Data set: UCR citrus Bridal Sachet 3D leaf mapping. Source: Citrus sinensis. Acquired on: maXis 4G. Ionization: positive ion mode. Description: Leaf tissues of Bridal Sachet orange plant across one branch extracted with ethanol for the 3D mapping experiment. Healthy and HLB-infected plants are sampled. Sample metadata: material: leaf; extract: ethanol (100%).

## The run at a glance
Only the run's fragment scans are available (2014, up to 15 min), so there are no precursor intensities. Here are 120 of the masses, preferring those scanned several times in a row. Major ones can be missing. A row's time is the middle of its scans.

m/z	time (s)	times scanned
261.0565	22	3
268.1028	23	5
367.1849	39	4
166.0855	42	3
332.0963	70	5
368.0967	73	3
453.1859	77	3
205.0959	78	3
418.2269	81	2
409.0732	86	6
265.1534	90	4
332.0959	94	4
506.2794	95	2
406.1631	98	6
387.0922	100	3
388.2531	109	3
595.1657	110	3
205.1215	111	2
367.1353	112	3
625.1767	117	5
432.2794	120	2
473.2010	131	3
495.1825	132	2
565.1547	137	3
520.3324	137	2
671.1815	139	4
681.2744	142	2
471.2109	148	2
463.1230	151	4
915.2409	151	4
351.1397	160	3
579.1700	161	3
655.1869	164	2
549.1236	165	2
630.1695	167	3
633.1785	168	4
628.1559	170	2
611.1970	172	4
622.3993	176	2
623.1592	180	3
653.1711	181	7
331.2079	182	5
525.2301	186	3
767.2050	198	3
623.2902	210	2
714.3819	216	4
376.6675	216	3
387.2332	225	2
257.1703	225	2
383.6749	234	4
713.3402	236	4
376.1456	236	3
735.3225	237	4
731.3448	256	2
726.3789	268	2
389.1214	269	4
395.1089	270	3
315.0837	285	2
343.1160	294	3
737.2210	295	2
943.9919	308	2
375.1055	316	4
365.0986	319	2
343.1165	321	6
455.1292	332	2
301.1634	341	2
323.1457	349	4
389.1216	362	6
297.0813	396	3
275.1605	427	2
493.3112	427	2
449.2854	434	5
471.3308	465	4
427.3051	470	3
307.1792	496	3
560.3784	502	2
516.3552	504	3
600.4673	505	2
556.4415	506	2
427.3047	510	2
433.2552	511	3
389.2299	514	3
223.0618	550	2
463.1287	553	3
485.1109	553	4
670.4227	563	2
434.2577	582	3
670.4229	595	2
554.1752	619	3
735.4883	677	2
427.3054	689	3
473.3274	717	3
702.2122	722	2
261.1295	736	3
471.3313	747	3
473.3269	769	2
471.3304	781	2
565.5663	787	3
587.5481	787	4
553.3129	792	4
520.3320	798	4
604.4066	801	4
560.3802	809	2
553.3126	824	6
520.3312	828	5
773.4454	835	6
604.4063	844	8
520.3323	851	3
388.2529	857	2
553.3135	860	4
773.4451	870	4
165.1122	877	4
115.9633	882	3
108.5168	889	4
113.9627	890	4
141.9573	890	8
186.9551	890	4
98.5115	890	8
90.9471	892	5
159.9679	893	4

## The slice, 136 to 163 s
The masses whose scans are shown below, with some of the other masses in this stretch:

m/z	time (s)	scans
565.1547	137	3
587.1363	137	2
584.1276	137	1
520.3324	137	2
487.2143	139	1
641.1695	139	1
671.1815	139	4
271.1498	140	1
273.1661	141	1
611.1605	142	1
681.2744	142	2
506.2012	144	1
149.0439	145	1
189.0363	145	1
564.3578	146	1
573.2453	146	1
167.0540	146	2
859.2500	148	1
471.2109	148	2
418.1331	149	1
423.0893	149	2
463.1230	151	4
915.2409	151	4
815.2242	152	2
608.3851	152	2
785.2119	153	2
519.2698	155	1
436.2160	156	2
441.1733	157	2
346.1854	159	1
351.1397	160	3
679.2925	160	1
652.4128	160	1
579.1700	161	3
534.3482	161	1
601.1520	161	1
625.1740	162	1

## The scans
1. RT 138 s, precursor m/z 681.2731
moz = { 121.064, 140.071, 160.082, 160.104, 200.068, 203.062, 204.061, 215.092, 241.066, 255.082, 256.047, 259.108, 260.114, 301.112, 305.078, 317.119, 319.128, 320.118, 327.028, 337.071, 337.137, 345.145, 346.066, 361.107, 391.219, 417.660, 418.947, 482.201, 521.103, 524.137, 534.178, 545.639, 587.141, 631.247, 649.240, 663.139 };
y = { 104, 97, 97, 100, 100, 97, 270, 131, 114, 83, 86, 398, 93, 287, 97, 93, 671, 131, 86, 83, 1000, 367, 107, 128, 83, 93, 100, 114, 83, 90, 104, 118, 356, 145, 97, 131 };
Ion formula probably C33H45O15+. Some main peaks are unassigned, so the spectrum may be mixed.

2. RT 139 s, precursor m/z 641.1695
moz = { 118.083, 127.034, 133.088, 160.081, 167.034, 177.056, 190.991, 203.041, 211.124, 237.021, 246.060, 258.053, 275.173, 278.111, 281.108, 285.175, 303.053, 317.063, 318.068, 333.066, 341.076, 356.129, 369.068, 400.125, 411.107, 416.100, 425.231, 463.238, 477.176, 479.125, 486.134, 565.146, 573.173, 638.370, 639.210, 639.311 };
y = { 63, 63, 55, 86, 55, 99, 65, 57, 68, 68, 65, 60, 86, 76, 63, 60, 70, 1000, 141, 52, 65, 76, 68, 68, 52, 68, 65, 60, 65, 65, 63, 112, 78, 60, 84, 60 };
[M+H]+ of C28H32O17; probably Isorhamnetin-3,7-di-O-glucoside, COc1cc(-c2oc3cc(OC4OC(CO)C(O)C(O)C4O)cc(O)c3c(=O)c2OC2OC(CO)C(O)C(O)C2O)ccc1O or a near isomer. Likely class: Flavonoids.
Fragment ions:
  477.176 C24H29O10+
  411.107 C22H19O8+
  369.068 C12H17O13+
  317.063 C16H13O7+
  303.053 C8H15O12+
  237.021 C7H9O9+
  177.056 C10H9O3+
  167.034 C8H7O4+

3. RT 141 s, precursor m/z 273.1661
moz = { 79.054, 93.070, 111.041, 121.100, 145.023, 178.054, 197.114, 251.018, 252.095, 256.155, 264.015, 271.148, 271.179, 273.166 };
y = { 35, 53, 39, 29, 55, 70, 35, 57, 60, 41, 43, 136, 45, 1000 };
Composition C12H26NaO5+; not identified further. Another ion of the same compound would help confirm this.

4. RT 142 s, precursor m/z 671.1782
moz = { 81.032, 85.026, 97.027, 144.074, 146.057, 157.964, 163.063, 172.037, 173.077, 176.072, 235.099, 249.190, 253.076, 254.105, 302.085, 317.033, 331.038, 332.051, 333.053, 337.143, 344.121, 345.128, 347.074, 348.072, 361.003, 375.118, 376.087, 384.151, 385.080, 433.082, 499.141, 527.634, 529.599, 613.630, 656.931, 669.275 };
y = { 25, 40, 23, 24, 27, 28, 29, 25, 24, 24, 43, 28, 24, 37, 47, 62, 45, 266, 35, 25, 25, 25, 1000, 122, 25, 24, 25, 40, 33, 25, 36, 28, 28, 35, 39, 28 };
Ion C29H35O18+, likely [M+H]+ of C29H34O18; structure open.
Fragment ions:
  347.074 C17H15O8+
  317.033 C8H13O13+

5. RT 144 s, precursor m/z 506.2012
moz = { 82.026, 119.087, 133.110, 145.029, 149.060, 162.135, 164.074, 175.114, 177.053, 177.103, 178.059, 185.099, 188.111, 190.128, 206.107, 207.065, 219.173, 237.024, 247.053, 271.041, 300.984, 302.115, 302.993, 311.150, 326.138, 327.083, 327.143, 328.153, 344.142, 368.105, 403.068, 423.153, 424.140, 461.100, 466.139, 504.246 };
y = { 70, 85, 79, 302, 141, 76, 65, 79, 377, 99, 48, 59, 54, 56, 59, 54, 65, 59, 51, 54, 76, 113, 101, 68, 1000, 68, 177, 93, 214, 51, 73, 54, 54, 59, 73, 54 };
Ion C25H32NO10+, likely [M+H]+ of C25H31NO10; structure open. A better scan would help confirm this.
Fragment ions:
  424.140 C23H22NO7+
  328.153 C19H22NO4+
  327.083 C18H15O6+
  326.138 C19H20NO4+
  237.024 C7H9O9+
  219.173 C15H23O+
  207.065 C11H11O4+
  177.053 C10H9O3+
  149.060 C9H9O2+
  145.029 C9H5O2+

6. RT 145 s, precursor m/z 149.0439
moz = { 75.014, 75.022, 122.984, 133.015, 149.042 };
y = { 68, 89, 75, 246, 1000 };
Ion formula probably C4H6N4NaO+. A better scan would help confirm this.

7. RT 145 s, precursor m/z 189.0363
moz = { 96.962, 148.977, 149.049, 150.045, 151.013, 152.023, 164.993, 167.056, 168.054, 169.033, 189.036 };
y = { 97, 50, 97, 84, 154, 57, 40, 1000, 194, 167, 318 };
Likely siloxane background ion.

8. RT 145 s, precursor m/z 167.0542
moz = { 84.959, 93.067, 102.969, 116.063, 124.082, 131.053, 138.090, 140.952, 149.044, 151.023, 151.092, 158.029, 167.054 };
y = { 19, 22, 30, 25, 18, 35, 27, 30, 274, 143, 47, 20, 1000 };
Ion C5H11O6+, likely [M+H]+ of C5H10O6; structure open. A better scan would help confirm this.
Structure candidates for C5H10O6 [M+H]+, most likely first:
  Xylonic acid, O=C(O)C(O)C(O)C(O)CO, p=24%
  Xylan,Birch, OC1OC(O)C(O)C(O)C1O, p=5%
  something else, p=71%
Fragment ions:
  167.054 precursor
  151.023 C4H7O6+
  149.044 C5H9O5+

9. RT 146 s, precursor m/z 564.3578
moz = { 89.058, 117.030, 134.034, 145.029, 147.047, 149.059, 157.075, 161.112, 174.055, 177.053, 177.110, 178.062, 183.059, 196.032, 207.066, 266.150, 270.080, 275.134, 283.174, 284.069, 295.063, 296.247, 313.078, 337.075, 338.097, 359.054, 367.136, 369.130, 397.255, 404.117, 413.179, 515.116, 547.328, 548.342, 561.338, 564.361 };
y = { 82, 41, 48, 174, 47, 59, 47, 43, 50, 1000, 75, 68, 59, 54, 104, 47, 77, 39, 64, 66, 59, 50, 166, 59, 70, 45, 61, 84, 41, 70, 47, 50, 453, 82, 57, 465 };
Likely dodecaethylene glycol, OCCOCCOCCOCCOCCOCCOCCOCCOCCOCCOCCOCCO (C24H50O13, [M+NH4]+). A better scan would help confirm this.
Structure candidates for C24H50O13 [M+NH4]+, most likely first:
  dodecaethylene glycol, OCCOCCOCCOCCOCCOCCOCCOCCOCCOCCOCCOCCO, p=78%
  something else, p=22%
Fragment ions:
  564.361 precursor
  547.328 C24H51O13+
  295.063 C10H15O10+
  283.174 C12H27O7+
  270.080 C8H16NO9+
  207.066 C11H11O4+
  177.110 C8H17O4+
  177.053 C10H9O3+
  174.055 C10H8NO2+
  149.059 C9H9O2+
  145.029 C9H5O2+

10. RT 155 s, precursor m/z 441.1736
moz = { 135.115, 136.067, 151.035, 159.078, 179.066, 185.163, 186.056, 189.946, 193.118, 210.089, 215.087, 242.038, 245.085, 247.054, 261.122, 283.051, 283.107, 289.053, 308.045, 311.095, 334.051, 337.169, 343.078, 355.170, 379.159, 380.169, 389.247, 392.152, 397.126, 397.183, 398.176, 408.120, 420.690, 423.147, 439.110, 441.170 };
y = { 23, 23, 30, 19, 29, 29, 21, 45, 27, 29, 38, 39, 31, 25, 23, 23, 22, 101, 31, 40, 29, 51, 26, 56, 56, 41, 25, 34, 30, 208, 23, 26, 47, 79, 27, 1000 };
Ion formula probably C19H30NaO10+. A better scan would help confirm this.
Fragment ions:
  441.170 precursor
  397.183 C18H30NaO8+
  355.170 C16H28NaO7+
  247.054 C11H12NaO5+
  245.085 C7H17O9+
  193.118 C10H18NaO2+
  179.066 C8H12NaO3+
  159.078 C9H12NaO+
  151.035 C6H8NaO3+

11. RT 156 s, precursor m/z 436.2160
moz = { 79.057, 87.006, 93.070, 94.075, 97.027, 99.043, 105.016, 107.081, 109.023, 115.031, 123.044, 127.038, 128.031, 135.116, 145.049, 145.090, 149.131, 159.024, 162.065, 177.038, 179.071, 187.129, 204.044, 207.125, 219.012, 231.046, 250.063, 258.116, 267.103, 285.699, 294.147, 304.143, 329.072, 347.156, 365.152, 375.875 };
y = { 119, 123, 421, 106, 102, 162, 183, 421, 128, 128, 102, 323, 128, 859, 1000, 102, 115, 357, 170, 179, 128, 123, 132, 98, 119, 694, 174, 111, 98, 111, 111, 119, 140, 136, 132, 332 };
Ion C19H34NO10+, likely [M+NH4]+ of C19H30O10; structure open.
Fragment ions:
  258.116 C8H20NO8+
  219.012 C7H7O8+
  179.071 C10H11O3+
  177.038 C6H9O6+
  149.131 C11H17+
  145.049 C6H9O4+
  135.116 C10H15+
  127.038 C6H7O3+
  123.044 C7H7O2+
  99.043 C5H7O2+
  97.027 C5H5O2+
  93.070 C7H9+

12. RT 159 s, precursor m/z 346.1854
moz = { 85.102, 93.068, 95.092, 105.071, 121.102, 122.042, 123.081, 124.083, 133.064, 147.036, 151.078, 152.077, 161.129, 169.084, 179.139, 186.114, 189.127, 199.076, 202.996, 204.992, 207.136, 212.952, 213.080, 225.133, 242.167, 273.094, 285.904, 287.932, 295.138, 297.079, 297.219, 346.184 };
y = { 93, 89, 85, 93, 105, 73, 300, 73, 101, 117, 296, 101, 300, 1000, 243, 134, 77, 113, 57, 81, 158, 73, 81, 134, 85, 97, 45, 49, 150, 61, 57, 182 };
Ion formula probably C16H28NO7+.
Fragment ions:
  346.184 precursor
  273.094 C12H17O7+
  225.133 C9H21O6+
  207.136 C13H19O2+
  199.076 C13H11O2+
  189.127 C13H17O+
  169.084 C9H13O3+
  133.064 C9H9O+
  123.081 C8H11O+
  121.102 C9H13+
  85.102 C6H13+

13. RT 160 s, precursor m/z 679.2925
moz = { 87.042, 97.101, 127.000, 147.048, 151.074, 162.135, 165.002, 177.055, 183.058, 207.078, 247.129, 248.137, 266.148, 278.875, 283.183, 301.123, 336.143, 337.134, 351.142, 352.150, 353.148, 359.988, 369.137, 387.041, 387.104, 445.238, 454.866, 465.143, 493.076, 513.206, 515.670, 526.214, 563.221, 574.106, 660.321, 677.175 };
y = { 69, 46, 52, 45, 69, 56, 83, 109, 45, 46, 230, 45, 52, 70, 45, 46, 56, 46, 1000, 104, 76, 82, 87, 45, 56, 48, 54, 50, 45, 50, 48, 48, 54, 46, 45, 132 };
Ion formula probably C32H48NaO14+.
Fragment ions:
  513.206 C26H34NaO9+
  387.104 C18H20NaO8+
  247.129 C13H20NaO3+
  177.055 C10H9O3+
  151.074 C9H11O2+
  127.000 C3H4NaO4+
  97.101 C7H13+

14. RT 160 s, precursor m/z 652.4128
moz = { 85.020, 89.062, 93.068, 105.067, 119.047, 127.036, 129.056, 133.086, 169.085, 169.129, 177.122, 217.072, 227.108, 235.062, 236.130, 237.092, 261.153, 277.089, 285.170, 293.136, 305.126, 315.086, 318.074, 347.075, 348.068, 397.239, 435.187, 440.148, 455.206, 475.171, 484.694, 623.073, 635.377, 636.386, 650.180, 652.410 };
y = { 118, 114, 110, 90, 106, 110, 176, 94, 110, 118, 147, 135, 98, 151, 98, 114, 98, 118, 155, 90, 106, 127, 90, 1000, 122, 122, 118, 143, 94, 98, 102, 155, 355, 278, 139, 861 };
Ion formula probably C28H62NO15+. A better scan would help confirm this.

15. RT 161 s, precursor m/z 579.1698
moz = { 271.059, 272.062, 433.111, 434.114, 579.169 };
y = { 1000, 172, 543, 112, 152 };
[M+H]+ of C27H30O14; a weak lead is Isorhoifolin, CC1OC(OCC2OC(Oc3cc(O)c4c(=O)cc(-c5ccc(O)cc5)oc4c3)C(O)C(O)C2O)C(O)C(O)C1O or something close to it.
Fragment ions:
  579.169 precursor
  433.111 C21H21O10+
  271.059 C15H11O5+

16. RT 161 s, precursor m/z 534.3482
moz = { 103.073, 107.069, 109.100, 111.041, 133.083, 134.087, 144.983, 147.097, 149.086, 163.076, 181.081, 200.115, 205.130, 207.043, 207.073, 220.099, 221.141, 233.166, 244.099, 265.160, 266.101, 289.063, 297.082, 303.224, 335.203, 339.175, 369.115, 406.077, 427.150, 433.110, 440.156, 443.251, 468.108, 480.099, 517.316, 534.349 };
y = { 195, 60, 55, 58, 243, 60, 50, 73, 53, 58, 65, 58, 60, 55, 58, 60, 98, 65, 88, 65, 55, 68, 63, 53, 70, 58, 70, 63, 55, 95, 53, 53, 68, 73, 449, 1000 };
Ion formula probably C23H52NO12+. A better scan would help confirm this.

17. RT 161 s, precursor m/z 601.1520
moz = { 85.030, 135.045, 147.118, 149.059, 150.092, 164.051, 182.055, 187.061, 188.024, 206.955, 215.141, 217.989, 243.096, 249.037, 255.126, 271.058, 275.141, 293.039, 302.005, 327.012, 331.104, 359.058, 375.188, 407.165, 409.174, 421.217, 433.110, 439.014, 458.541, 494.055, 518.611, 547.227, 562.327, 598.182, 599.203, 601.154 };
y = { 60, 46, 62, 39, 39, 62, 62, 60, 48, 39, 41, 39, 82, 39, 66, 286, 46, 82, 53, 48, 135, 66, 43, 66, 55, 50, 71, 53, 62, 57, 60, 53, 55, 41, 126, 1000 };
Elutes with scan 15, and together they fit one molecule, C27H30O14, as [M+H]+ there and [M+Na]+ here. That would make the ion C27H30NaO14+.
Structure candidates for C27H30O14 [M+Na]+, most likely first:
  CC1OC(OCC2OC(Oc3cc(O)c4c(=O)c(O)c(-c5ccccc5)oc4c3)C(O)C(O)C2O)C(O)C(O)C1O, p=6%
  Rhoifolin, CC1OC(OC2C(Oc3cc(O)c4c(=O)cc(-c5ccc(O)cc5)oc4c3)OC(CO)C(O)C2O)C(O)C(O)C1O, p=4%
  Isorhoifolin, CC1OC(OCC2OC(Oc3cc(O)c4c(=O)cc(-c5ccc(O)cc5)oc4c3)C(O)C(O)C2O)C(O)C(O)C1O, p=4%
  something else, p=86%
Fragment ions:
  601.154 precursor
  331.104 C14H19O9+
  187.061 C8H11O5+
  149.059 C9H9O2+

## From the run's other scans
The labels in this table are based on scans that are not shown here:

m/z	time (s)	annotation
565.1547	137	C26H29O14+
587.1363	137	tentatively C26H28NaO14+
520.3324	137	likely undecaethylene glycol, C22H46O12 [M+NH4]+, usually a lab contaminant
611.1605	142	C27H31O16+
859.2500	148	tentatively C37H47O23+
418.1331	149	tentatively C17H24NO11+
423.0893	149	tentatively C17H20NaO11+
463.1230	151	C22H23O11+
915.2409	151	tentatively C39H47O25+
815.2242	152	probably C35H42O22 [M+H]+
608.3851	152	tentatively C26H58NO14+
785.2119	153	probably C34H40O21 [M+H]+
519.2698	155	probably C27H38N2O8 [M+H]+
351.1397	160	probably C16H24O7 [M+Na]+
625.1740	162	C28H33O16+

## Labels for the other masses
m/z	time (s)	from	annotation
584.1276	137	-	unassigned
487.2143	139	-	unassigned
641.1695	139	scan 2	likely Isorhamnetin-3,7-di-O-glucoside or an isomer, C28H32O17 [M+H]+
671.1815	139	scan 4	probably C29H34O18 [M+H]+
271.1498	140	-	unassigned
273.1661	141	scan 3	probably C12H26NaO5+
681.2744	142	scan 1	tentatively C33H45O15+ (the spectrum may be mixed)
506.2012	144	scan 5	probably C25H31NO10 [M+H]+
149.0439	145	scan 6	tentatively C4H6N4NaO+
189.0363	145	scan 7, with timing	probably [M+Na]+ of the molecule that gives 167.0540 (C5H10O6)
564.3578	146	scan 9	likely dodecaethylene glycol, C24H50O13 [M+NH4]+, usually a lab contaminant
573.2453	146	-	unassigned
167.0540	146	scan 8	probably C5H10O6 [M+H]+
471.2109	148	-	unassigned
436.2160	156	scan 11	probably C19H30O10 [M+NH4]+
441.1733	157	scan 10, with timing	probably [M+Na]+ of the molecule that gives 436.2160 (C19H30O10)
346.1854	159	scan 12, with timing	probably [M+NH4]+ of the molecule that gives 351.1397 (C16H24O7)
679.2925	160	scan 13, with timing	probably [2M+Na]+ of the molecule that gives 351.1397 (C16H24O7)
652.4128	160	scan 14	tentatively C28H62NO15+
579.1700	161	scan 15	tentatively Isorhoifolin or an isomer, C27H30O14 [M+H]+
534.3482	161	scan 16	tentatively C23H52NO12+
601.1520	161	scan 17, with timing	probably [M+Na]+ of the molecule that gives 579.1700 (tentatively Isorhoifolin or an isomer)

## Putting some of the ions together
- At 146 s, 2 masses probably come from one molecule, C5H10O6: 167.0540 [M+H]+ and 189.0363 [M+Na]+.
- At 156 s, 2 masses probably come from one molecule, C19H30O10: 436.2160 [M+NH4]+ and 441.1733 [M+Na]+.
- At 160 s, 3 masses probably come from one molecule, C16H24O7: 351.1397 [M+Na]+, 346.1854 [M+NH4]+ and 679.2925 [2M+Na]+.
- At 161 s, 2 masses probably come from one molecule, tentatively Isorhoifolin or an isomer (C27H30O14): 579.1700 [M+H]+ and 601.1520 [M+Na]+.